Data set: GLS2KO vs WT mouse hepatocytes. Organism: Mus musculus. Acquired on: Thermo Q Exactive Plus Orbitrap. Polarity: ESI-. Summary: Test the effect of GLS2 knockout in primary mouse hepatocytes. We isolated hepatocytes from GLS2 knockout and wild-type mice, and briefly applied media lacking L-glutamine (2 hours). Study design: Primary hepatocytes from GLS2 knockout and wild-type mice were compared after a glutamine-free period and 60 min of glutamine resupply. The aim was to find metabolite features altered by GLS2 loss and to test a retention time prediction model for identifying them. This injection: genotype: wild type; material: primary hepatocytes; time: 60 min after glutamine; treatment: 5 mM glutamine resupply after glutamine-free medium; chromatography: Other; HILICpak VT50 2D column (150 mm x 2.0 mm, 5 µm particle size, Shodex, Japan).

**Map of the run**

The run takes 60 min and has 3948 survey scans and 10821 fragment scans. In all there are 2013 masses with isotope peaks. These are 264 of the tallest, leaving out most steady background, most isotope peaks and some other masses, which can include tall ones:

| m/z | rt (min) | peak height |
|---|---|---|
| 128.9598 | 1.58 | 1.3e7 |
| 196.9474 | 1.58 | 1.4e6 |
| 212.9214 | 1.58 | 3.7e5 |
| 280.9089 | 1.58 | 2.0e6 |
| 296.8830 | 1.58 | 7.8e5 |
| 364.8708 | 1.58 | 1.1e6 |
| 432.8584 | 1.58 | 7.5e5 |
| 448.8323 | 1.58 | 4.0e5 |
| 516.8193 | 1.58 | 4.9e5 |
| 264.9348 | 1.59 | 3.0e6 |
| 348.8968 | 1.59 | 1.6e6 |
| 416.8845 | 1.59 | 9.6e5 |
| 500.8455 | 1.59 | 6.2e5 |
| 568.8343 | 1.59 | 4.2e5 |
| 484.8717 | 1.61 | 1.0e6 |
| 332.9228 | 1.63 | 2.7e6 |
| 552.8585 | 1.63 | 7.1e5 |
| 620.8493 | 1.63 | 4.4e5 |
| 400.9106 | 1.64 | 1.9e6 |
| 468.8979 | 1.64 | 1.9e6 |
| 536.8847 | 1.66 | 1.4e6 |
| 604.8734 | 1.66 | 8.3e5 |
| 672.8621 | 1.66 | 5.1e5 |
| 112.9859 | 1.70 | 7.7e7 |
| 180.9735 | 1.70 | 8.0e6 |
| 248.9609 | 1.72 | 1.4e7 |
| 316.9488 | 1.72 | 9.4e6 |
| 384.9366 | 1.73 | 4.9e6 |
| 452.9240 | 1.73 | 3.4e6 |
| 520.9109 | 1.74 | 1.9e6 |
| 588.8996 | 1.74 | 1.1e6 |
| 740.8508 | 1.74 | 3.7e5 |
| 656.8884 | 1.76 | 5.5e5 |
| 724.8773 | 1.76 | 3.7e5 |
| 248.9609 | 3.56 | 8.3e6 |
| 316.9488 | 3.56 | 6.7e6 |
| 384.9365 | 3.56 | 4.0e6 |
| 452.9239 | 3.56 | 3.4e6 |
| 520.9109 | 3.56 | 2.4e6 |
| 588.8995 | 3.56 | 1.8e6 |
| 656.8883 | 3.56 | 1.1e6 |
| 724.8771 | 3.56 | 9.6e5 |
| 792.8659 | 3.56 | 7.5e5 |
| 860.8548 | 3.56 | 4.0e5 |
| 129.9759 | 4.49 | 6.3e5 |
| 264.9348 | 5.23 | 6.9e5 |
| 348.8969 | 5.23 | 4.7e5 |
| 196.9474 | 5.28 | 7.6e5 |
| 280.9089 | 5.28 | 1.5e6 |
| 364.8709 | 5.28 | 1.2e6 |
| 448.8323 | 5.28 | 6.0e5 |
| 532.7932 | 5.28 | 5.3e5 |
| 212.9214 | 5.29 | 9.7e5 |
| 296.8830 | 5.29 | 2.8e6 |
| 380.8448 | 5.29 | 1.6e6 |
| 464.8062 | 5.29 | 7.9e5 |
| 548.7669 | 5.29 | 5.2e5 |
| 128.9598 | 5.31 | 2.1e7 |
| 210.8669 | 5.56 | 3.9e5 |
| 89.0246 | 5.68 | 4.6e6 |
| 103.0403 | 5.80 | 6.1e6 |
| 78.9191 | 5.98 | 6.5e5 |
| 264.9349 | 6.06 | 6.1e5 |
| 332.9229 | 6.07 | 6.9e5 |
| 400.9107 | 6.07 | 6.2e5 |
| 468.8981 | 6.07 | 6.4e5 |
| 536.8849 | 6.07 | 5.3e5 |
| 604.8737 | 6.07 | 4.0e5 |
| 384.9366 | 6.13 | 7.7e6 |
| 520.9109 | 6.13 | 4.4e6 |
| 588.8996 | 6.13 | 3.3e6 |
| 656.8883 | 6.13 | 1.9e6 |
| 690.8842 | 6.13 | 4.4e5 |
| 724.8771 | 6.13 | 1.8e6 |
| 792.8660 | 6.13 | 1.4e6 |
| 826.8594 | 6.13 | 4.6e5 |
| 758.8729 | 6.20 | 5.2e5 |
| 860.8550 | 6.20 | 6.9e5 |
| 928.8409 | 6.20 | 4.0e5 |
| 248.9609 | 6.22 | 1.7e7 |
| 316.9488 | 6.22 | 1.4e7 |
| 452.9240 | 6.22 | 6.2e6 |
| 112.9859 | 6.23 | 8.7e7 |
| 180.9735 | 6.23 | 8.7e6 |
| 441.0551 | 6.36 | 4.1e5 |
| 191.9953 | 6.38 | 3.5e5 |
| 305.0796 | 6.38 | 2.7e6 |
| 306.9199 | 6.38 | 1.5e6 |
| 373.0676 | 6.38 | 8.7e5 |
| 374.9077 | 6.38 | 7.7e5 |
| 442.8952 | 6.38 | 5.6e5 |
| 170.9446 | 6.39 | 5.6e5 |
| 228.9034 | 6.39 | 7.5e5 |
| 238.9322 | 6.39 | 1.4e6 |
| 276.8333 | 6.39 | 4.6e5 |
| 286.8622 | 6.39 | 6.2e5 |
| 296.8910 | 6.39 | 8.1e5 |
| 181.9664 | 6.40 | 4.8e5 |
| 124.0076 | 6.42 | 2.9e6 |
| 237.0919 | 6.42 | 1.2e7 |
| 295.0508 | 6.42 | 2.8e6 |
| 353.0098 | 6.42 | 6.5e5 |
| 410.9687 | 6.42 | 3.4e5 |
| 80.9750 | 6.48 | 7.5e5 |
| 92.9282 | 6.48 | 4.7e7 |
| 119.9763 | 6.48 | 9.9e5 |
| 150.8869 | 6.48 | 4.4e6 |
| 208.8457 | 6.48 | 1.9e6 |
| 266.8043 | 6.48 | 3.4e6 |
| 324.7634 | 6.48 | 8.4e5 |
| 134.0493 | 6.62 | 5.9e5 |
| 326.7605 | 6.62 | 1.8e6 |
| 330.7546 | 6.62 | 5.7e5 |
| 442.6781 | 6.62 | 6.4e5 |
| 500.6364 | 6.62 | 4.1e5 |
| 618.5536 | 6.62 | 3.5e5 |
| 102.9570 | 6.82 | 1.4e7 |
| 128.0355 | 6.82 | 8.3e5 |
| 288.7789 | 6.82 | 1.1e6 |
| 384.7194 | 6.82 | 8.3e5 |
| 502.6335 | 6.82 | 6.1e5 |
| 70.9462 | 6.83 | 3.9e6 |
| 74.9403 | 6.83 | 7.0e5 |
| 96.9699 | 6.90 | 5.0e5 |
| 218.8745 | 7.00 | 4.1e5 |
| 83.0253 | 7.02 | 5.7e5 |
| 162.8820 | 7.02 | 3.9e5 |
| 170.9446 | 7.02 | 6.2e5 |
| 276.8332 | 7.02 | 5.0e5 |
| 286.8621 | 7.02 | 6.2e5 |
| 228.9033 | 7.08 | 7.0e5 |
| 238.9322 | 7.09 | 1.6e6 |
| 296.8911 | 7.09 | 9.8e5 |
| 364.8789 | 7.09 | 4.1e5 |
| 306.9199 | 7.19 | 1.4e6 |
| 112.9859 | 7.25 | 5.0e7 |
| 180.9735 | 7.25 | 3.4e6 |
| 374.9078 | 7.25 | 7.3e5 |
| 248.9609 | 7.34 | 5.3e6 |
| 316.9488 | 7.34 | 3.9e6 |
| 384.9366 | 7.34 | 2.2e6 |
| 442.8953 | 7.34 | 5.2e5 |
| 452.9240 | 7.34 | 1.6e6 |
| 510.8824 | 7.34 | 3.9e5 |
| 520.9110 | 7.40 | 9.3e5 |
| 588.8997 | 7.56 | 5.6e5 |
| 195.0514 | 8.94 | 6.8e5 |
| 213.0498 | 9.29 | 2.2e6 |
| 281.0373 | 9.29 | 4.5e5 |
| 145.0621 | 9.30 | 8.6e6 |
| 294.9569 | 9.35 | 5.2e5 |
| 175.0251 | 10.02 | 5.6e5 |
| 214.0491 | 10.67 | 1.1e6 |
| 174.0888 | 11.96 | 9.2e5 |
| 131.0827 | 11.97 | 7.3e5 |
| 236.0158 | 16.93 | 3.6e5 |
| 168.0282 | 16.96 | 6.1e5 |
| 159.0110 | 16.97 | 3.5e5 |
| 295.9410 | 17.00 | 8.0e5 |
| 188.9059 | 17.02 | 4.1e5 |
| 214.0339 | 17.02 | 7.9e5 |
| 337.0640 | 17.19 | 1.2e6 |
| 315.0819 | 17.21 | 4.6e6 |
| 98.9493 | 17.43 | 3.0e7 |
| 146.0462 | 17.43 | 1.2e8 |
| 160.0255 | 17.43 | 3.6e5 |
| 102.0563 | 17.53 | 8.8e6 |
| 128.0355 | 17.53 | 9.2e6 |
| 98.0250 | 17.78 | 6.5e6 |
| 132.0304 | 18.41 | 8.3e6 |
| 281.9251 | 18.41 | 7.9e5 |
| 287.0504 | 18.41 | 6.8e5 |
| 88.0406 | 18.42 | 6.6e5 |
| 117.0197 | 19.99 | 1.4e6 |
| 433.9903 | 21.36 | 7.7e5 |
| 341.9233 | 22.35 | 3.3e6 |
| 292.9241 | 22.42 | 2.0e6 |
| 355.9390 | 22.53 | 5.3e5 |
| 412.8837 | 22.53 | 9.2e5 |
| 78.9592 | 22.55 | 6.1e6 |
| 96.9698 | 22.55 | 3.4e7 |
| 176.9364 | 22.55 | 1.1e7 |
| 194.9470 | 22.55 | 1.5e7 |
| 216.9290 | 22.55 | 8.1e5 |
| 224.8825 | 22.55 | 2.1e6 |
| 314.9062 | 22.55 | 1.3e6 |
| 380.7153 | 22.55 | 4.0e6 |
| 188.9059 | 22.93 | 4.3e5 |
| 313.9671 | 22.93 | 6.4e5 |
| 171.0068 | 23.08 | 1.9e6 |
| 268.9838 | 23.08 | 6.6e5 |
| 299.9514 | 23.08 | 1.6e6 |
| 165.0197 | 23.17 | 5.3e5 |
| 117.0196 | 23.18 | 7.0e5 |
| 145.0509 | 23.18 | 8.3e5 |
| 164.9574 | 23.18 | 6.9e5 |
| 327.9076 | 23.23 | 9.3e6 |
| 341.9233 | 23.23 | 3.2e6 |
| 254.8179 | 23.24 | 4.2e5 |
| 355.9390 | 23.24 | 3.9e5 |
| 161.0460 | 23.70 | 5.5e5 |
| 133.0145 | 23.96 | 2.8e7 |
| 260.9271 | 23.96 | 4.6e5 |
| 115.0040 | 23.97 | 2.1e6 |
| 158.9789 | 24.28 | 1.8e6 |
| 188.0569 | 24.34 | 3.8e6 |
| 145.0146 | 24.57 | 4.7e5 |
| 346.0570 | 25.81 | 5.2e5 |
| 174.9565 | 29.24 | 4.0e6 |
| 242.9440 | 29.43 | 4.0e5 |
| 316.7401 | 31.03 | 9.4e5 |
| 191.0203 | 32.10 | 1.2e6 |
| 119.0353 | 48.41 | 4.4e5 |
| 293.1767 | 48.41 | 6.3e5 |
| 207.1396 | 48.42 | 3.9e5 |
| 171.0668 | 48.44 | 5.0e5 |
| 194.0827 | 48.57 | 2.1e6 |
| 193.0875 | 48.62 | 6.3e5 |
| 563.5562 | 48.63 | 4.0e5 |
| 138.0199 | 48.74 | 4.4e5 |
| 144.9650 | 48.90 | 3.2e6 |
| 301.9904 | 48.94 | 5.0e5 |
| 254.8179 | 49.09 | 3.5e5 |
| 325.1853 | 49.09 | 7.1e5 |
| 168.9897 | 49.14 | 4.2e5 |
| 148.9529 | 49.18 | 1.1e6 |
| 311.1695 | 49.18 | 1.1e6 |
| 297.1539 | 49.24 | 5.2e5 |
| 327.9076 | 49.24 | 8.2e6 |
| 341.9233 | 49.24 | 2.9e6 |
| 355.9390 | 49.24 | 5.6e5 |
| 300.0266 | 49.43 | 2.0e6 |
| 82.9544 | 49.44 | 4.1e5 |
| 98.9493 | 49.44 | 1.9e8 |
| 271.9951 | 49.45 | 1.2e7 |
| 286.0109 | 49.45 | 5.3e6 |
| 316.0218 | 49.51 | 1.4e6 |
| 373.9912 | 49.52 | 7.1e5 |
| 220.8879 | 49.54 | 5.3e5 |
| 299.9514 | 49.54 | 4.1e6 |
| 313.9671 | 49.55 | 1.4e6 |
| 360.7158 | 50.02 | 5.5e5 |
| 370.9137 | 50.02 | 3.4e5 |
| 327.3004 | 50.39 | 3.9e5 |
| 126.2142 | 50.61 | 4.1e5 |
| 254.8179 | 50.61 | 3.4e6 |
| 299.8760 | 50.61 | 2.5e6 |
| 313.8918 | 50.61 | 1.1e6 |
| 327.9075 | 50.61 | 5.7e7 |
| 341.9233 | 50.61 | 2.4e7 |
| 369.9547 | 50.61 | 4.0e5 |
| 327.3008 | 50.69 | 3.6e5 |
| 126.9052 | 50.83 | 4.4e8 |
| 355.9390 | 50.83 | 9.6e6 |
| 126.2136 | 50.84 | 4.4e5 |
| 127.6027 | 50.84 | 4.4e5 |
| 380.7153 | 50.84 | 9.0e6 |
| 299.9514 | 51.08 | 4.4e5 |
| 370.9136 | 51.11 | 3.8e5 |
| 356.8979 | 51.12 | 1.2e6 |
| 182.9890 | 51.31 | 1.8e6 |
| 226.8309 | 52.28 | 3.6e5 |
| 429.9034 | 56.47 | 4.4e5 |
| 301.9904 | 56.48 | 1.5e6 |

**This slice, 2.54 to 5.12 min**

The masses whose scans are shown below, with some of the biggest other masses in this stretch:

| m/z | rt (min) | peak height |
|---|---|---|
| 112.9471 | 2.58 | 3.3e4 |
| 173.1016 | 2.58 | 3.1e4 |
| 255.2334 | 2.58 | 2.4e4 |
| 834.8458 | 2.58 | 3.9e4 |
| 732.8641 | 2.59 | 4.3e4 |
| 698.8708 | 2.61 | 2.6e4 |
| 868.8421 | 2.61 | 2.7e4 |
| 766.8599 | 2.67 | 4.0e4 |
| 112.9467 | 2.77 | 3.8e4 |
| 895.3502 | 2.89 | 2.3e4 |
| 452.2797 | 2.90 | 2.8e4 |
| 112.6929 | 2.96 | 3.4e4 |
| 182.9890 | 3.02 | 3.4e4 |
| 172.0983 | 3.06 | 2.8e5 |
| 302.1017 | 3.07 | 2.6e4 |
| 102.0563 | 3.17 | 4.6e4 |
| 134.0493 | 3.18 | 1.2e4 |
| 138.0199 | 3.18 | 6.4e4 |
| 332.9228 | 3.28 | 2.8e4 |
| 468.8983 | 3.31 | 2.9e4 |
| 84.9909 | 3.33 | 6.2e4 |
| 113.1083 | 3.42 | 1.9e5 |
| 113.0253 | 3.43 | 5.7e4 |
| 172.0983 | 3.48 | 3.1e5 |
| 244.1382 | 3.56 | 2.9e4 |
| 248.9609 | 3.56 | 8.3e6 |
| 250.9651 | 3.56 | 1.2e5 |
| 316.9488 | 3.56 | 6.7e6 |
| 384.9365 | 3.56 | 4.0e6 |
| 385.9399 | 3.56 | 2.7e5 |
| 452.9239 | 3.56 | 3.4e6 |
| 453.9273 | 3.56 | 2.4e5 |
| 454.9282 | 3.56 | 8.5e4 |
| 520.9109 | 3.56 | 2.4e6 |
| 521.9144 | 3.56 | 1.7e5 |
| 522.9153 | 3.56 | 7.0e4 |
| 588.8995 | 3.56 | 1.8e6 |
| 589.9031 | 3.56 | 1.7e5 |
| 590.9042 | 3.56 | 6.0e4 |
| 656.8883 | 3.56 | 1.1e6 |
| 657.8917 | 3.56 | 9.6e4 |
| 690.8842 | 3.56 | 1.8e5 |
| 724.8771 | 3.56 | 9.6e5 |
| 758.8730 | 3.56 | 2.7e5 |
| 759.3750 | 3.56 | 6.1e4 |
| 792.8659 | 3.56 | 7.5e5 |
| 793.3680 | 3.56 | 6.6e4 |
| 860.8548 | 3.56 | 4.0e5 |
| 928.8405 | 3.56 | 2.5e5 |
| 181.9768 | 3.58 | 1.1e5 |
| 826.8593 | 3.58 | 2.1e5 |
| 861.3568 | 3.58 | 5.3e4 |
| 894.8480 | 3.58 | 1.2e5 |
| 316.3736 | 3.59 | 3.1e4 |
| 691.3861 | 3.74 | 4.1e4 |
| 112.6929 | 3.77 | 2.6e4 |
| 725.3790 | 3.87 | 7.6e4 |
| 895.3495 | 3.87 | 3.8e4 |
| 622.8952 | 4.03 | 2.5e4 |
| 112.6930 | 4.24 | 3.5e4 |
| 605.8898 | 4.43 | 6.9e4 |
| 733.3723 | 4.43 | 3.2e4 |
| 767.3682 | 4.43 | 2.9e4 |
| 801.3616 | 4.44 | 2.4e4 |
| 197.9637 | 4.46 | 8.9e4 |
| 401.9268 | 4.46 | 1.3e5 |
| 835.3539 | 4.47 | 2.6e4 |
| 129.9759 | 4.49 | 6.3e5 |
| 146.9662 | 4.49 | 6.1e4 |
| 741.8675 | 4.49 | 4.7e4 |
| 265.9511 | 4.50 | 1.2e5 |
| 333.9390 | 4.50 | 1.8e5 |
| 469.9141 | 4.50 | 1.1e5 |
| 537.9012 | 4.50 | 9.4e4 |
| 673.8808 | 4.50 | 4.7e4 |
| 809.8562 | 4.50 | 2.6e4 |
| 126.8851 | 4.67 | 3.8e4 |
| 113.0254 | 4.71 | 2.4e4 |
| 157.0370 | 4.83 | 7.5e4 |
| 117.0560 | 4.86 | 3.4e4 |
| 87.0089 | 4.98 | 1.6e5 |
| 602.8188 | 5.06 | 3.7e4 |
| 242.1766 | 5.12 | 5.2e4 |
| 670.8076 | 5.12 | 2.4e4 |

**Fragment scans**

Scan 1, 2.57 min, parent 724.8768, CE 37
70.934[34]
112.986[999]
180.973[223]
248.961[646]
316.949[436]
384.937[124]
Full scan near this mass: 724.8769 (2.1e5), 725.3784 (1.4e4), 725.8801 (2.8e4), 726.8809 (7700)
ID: Probably not a sample metabolite as such: salt cluster ion, C11H7O18F6Na8-. Confidence 0.87.

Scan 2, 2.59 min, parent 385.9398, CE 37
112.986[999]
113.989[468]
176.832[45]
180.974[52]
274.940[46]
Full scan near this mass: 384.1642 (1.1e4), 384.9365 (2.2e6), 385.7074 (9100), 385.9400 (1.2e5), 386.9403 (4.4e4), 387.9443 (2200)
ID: Reads as inorganic or metal-containing ion. Confidence 0.80.

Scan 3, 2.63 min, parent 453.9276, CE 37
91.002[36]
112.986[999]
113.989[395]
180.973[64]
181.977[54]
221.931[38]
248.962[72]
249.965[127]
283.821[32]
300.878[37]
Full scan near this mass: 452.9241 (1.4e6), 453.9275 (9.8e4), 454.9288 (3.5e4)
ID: Reads as inorganic or metal-containing ion. Confidence 0.80.

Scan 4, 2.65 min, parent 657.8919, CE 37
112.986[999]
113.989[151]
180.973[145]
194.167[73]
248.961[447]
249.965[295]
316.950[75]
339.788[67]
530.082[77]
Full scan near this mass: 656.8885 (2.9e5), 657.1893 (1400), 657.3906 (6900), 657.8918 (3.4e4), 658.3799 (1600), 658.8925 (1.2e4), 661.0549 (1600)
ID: Reads as inorganic or metal-containing ion. Confidence 0.80.

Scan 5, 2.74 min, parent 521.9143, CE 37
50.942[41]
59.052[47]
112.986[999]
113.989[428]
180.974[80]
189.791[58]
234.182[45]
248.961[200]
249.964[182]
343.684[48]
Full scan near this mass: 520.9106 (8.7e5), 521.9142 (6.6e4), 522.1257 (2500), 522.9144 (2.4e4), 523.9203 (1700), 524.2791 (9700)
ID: Reads as inorganic or metal-containing ion. Confidence 0.80.

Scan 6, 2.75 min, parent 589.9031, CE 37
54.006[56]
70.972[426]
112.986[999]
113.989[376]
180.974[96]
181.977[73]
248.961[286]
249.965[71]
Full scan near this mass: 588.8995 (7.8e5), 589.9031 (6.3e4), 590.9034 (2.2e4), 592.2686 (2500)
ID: Reads as inorganic or metal-containing ion. Confidence 0.80.

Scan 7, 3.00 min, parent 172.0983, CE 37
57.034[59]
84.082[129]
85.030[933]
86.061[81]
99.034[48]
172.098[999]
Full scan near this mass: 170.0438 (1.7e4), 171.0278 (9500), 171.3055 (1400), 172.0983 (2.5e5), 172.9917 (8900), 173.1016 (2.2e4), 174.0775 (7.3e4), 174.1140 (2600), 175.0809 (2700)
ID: Likely formula C8H15NO3 ([M-H]-, ion C8H14NO3-). Confidence 0.99.
Candidates for C8H15NO3 [M-H]-, with the chance of each:
- CC(C)(C(=O)O)N1CCOCC1, p=0.33
- none of these, p=0.67
Assigned peaks:
- 57.034: C3H5O-
- 84.082: C5H10N-
- 85.030: C4H5O2-
- 86.061: C4H8NO-
- 172.098: C8H14NO3- precursor

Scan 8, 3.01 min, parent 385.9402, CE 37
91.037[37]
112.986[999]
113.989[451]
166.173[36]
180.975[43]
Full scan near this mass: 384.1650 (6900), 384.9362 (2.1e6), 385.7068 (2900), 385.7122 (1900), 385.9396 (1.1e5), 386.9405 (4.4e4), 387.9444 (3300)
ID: Reads as inorganic or metal-containing ion. Confidence 0.80.

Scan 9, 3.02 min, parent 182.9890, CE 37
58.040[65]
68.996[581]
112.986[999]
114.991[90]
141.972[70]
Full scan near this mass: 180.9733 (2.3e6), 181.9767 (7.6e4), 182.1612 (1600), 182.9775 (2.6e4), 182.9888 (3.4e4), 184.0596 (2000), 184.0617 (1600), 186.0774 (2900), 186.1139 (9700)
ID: Ion formula C3HF6O2-; adduct and structure open. Confidence 0.99. Likely class: Organooxygen compounds.
Assigned peaks:
- 68.996: CF3-
- 112.986: C2F3O2-

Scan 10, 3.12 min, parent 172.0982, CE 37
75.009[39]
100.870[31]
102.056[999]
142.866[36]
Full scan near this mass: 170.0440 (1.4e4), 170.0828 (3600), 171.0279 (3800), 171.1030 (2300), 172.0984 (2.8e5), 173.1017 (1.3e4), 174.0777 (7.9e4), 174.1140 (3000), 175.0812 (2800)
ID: Likely formula C8H15NO3 ([M-H]-, ion C8H14NO3-). Confidence 0.91.
Assigned peaks:
- 102.056: C4H8NO2-

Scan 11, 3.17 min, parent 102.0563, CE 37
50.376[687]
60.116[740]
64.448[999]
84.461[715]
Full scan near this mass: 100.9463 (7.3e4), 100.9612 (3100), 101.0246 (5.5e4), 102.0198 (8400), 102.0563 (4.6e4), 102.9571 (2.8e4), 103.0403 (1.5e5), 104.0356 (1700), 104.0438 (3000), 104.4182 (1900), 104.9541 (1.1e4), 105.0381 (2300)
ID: Ion formula C4H8NO2-; adduct and structure open. A better scan would help confirm this. Much of the strong signal is not assigned to this ion.

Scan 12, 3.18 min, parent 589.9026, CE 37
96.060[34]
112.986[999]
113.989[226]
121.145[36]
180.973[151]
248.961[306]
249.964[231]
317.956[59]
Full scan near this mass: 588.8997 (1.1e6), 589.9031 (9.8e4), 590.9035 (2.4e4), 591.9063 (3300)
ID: Reads as inorganic or metal-containing ion. Confidence 0.80.

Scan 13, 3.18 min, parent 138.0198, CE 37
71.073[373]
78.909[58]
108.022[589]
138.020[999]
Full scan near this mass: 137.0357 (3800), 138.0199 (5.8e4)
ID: Likely formula C6H5NO3 ([M-H]-, ion C6H4NO3-).

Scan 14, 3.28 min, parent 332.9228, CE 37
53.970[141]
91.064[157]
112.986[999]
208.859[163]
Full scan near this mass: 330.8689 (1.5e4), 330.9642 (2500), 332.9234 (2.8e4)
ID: Reads as inorganic or metal-containing ion. Confidence 0.65.

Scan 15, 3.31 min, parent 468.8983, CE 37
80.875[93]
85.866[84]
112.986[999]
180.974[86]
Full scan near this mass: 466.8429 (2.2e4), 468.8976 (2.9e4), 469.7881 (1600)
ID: Reads as inorganic or metal-containing ion. Confidence 0.65.

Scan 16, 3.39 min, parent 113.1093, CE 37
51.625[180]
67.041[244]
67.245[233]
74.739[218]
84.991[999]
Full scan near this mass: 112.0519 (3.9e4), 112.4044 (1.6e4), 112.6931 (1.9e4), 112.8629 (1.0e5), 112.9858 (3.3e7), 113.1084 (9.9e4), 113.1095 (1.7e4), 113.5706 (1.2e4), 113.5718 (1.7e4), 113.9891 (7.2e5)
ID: Tentative composition C6H13N2-. A better scan would help confirm this. Much of the strong signal is not assigned to this ion. The spectrum may be mixed.

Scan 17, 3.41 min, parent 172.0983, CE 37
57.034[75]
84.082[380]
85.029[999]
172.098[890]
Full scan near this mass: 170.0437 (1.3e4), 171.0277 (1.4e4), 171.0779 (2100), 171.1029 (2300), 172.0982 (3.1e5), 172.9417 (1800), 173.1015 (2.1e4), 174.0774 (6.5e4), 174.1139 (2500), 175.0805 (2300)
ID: Likely formula C8H15NO3 ([M-H]-, ion C8H14NO3-). Confidence 0.99.
Candidates for C8H15NO3 [M-H]-, with the chance of each:
- CC(C)(C(=O)O)N1CCOCC1, p=0.33
- none of these, p=0.67
Assigned peaks:
- 57.034: C3H5O-
- 84.082: C5H10N-
- 85.029: C4H5O2-
- 172.098: C8H14NO3- precursor

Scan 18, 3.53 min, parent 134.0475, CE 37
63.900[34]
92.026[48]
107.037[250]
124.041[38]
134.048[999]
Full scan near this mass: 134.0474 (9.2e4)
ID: Ion formula C5H4N5-; adduct and structure open. Confidence 1.00.
Assigned peaks:
- 92.026: C4H2N3-
- 107.037: C4H3N4-
- 134.048: C5H4N5- precursor

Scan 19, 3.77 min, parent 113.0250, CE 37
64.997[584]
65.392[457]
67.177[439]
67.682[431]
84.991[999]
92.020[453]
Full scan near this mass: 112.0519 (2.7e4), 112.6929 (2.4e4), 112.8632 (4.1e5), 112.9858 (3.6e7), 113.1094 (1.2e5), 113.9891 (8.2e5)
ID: Tentative composition C5H5O3-. Much of the strong signal is not assigned to this ion. The spectrum may be mixed.

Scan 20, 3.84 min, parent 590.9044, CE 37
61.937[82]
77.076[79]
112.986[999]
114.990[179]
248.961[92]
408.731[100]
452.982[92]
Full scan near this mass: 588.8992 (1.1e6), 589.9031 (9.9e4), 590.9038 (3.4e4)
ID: Reads as inorganic or metal-containing ion. Confidence 0.80.

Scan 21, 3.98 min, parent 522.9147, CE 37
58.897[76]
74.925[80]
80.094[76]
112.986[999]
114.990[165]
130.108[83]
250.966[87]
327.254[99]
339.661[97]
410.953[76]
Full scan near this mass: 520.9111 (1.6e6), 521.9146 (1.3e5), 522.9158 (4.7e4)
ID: Reads as inorganic or metal-containing ion. Confidence 0.80.

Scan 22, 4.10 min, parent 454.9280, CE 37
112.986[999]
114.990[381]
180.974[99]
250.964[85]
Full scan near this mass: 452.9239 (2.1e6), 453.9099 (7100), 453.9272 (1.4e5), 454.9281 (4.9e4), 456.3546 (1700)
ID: Reads as inorganic or metal-containing ion. Confidence 0.80.

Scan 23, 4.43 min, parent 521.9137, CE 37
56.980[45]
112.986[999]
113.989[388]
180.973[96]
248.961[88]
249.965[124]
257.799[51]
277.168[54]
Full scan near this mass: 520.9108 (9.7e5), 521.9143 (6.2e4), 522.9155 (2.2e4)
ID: Reads as inorganic or metal-containing ion. Confidence 0.80.

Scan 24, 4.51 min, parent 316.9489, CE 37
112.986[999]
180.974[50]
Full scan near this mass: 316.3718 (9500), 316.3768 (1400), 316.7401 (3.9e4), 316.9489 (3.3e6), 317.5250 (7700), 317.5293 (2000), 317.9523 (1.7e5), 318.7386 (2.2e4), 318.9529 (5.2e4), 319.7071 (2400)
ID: Probably not a sample metabolite as such: salt cluster ion, C5HO6F6Na2-. Confidence 0.95.

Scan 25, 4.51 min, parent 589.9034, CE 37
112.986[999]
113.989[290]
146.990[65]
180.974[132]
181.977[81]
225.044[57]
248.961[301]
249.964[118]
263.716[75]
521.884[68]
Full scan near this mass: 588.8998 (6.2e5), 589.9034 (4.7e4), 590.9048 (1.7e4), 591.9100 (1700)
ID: Reads as inorganic or metal-containing ion. Confidence 0.80.

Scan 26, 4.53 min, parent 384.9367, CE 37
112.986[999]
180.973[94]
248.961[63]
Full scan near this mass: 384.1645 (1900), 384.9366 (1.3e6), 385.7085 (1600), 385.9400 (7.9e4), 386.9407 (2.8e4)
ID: Probably not a sample metabolite as such: salt cluster ion, C6O6F9Na2-. Confidence 0.96.

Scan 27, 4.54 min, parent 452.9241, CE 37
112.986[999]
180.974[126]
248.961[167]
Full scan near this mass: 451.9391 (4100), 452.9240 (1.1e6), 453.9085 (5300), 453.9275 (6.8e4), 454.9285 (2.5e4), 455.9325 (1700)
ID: Reads as inorganic or metal-containing ion. Confidence 0.80.

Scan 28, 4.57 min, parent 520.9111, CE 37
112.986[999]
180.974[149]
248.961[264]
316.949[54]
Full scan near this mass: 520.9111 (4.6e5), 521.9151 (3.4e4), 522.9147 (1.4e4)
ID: Reads as inorganic or metal-containing ion. Confidence 0.80.

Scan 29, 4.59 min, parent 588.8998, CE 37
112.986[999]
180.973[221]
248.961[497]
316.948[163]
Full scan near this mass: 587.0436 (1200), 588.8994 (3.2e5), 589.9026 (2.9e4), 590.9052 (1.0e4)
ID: Reads as inorganic or metal-containing ion. Confidence 0.80.

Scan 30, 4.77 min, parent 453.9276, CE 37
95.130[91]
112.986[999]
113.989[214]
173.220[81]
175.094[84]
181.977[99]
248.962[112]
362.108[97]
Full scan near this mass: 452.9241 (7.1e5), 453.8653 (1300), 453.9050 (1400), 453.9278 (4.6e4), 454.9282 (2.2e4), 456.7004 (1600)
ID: Reads as inorganic or metal-containing ion. Confidence 0.80.

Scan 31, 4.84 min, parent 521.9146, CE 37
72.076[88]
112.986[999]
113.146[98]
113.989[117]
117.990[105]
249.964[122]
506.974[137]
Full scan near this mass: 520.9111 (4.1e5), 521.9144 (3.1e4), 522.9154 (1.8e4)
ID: Reads as inorganic or metal-containing ion. Confidence 0.80.

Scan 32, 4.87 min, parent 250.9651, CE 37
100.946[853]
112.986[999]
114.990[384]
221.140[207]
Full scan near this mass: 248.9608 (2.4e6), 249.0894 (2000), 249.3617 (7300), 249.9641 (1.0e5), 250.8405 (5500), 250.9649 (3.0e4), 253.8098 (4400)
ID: Reads as inorganic or metal-containing ion. Confidence 0.80.

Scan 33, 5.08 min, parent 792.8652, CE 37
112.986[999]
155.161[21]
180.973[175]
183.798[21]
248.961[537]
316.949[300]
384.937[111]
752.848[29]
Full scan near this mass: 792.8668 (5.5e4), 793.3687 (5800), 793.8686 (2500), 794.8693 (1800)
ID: Probably not a sample metabolite as such: salt cluster ion, C12H8O20F6Na9-. Confidence 0.64.

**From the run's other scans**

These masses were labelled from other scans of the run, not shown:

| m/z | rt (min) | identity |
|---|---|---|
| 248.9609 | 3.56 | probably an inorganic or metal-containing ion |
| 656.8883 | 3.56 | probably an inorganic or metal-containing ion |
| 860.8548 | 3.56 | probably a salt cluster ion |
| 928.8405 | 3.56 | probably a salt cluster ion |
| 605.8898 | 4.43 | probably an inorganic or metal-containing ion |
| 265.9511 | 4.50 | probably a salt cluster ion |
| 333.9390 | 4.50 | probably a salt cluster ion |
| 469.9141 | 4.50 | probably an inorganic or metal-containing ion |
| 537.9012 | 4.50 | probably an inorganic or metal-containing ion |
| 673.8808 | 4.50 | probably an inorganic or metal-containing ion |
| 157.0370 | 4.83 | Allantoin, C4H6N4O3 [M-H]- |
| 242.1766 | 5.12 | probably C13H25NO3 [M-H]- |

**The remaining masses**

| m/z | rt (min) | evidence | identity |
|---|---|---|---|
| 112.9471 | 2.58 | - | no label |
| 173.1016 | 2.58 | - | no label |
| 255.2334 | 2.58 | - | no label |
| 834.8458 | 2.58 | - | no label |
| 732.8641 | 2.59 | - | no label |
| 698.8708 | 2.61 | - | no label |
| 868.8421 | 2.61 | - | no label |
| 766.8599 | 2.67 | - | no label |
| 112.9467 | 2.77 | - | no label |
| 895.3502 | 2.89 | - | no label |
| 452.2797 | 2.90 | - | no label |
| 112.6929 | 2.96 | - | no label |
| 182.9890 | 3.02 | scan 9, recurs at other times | C3HF6O2- (perhaps background, or a peak's tail) |
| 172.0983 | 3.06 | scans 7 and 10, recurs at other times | probably C8H15NO3 [M-H]- (perhaps background, or a peak's tail) |
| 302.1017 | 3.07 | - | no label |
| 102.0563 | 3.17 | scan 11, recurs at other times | probably C4H8NO2- (the spectrum may be mixed) (perhaps background, or a peak's tail) |
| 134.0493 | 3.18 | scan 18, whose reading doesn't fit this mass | no label |
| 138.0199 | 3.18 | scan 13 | probably C6H5NO3 [M-H]- |
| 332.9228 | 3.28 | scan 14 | probably an inorganic or metal-containing ion |
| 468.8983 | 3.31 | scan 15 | probably an inorganic or metal-containing ion |
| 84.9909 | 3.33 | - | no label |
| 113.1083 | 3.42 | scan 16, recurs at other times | tentatively C6H13N2- (the spectrum may be mixed) (perhaps background, or a peak's tail) |
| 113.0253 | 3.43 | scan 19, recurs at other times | tentatively C5H5O3- (the spectrum may be mixed) (perhaps background, or a peak's tail) |
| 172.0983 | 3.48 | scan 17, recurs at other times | probably C8H15NO3 [M-H]- (perhaps background, or a peak's tail) |
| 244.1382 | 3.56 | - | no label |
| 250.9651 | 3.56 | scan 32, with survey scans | probably an isotope peak of 248.9609 |
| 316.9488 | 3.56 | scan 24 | probably a salt cluster ion |
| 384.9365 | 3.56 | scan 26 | probably a salt cluster ion |
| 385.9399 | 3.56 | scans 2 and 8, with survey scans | probably an isotope peak of 384.9365 |
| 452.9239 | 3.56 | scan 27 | probably an inorganic or metal-containing ion |
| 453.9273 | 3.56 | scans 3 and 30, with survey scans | probably an isotope peak of 452.9239 |
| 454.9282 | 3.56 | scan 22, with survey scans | probably an isotope peak of 452.9239 |
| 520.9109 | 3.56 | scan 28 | probably an inorganic or metal-containing ion |
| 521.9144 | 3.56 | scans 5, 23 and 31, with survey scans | probably an isotope peak of 520.9109 |
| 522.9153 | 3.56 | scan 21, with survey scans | probably an isotope peak of 520.9109 |
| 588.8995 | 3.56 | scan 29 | probably an inorganic or metal-containing ion |
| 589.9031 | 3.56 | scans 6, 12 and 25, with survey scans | probably an isotope peak of 588.8995 |
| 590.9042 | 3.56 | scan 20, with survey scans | probably an isotope peak of 588.8995 |
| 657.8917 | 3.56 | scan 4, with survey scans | probably an isotope peak of 656.8883 |
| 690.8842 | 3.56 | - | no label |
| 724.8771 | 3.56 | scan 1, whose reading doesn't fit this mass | no label |
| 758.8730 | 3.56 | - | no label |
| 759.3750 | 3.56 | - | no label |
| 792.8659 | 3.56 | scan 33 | probably a salt cluster ion |
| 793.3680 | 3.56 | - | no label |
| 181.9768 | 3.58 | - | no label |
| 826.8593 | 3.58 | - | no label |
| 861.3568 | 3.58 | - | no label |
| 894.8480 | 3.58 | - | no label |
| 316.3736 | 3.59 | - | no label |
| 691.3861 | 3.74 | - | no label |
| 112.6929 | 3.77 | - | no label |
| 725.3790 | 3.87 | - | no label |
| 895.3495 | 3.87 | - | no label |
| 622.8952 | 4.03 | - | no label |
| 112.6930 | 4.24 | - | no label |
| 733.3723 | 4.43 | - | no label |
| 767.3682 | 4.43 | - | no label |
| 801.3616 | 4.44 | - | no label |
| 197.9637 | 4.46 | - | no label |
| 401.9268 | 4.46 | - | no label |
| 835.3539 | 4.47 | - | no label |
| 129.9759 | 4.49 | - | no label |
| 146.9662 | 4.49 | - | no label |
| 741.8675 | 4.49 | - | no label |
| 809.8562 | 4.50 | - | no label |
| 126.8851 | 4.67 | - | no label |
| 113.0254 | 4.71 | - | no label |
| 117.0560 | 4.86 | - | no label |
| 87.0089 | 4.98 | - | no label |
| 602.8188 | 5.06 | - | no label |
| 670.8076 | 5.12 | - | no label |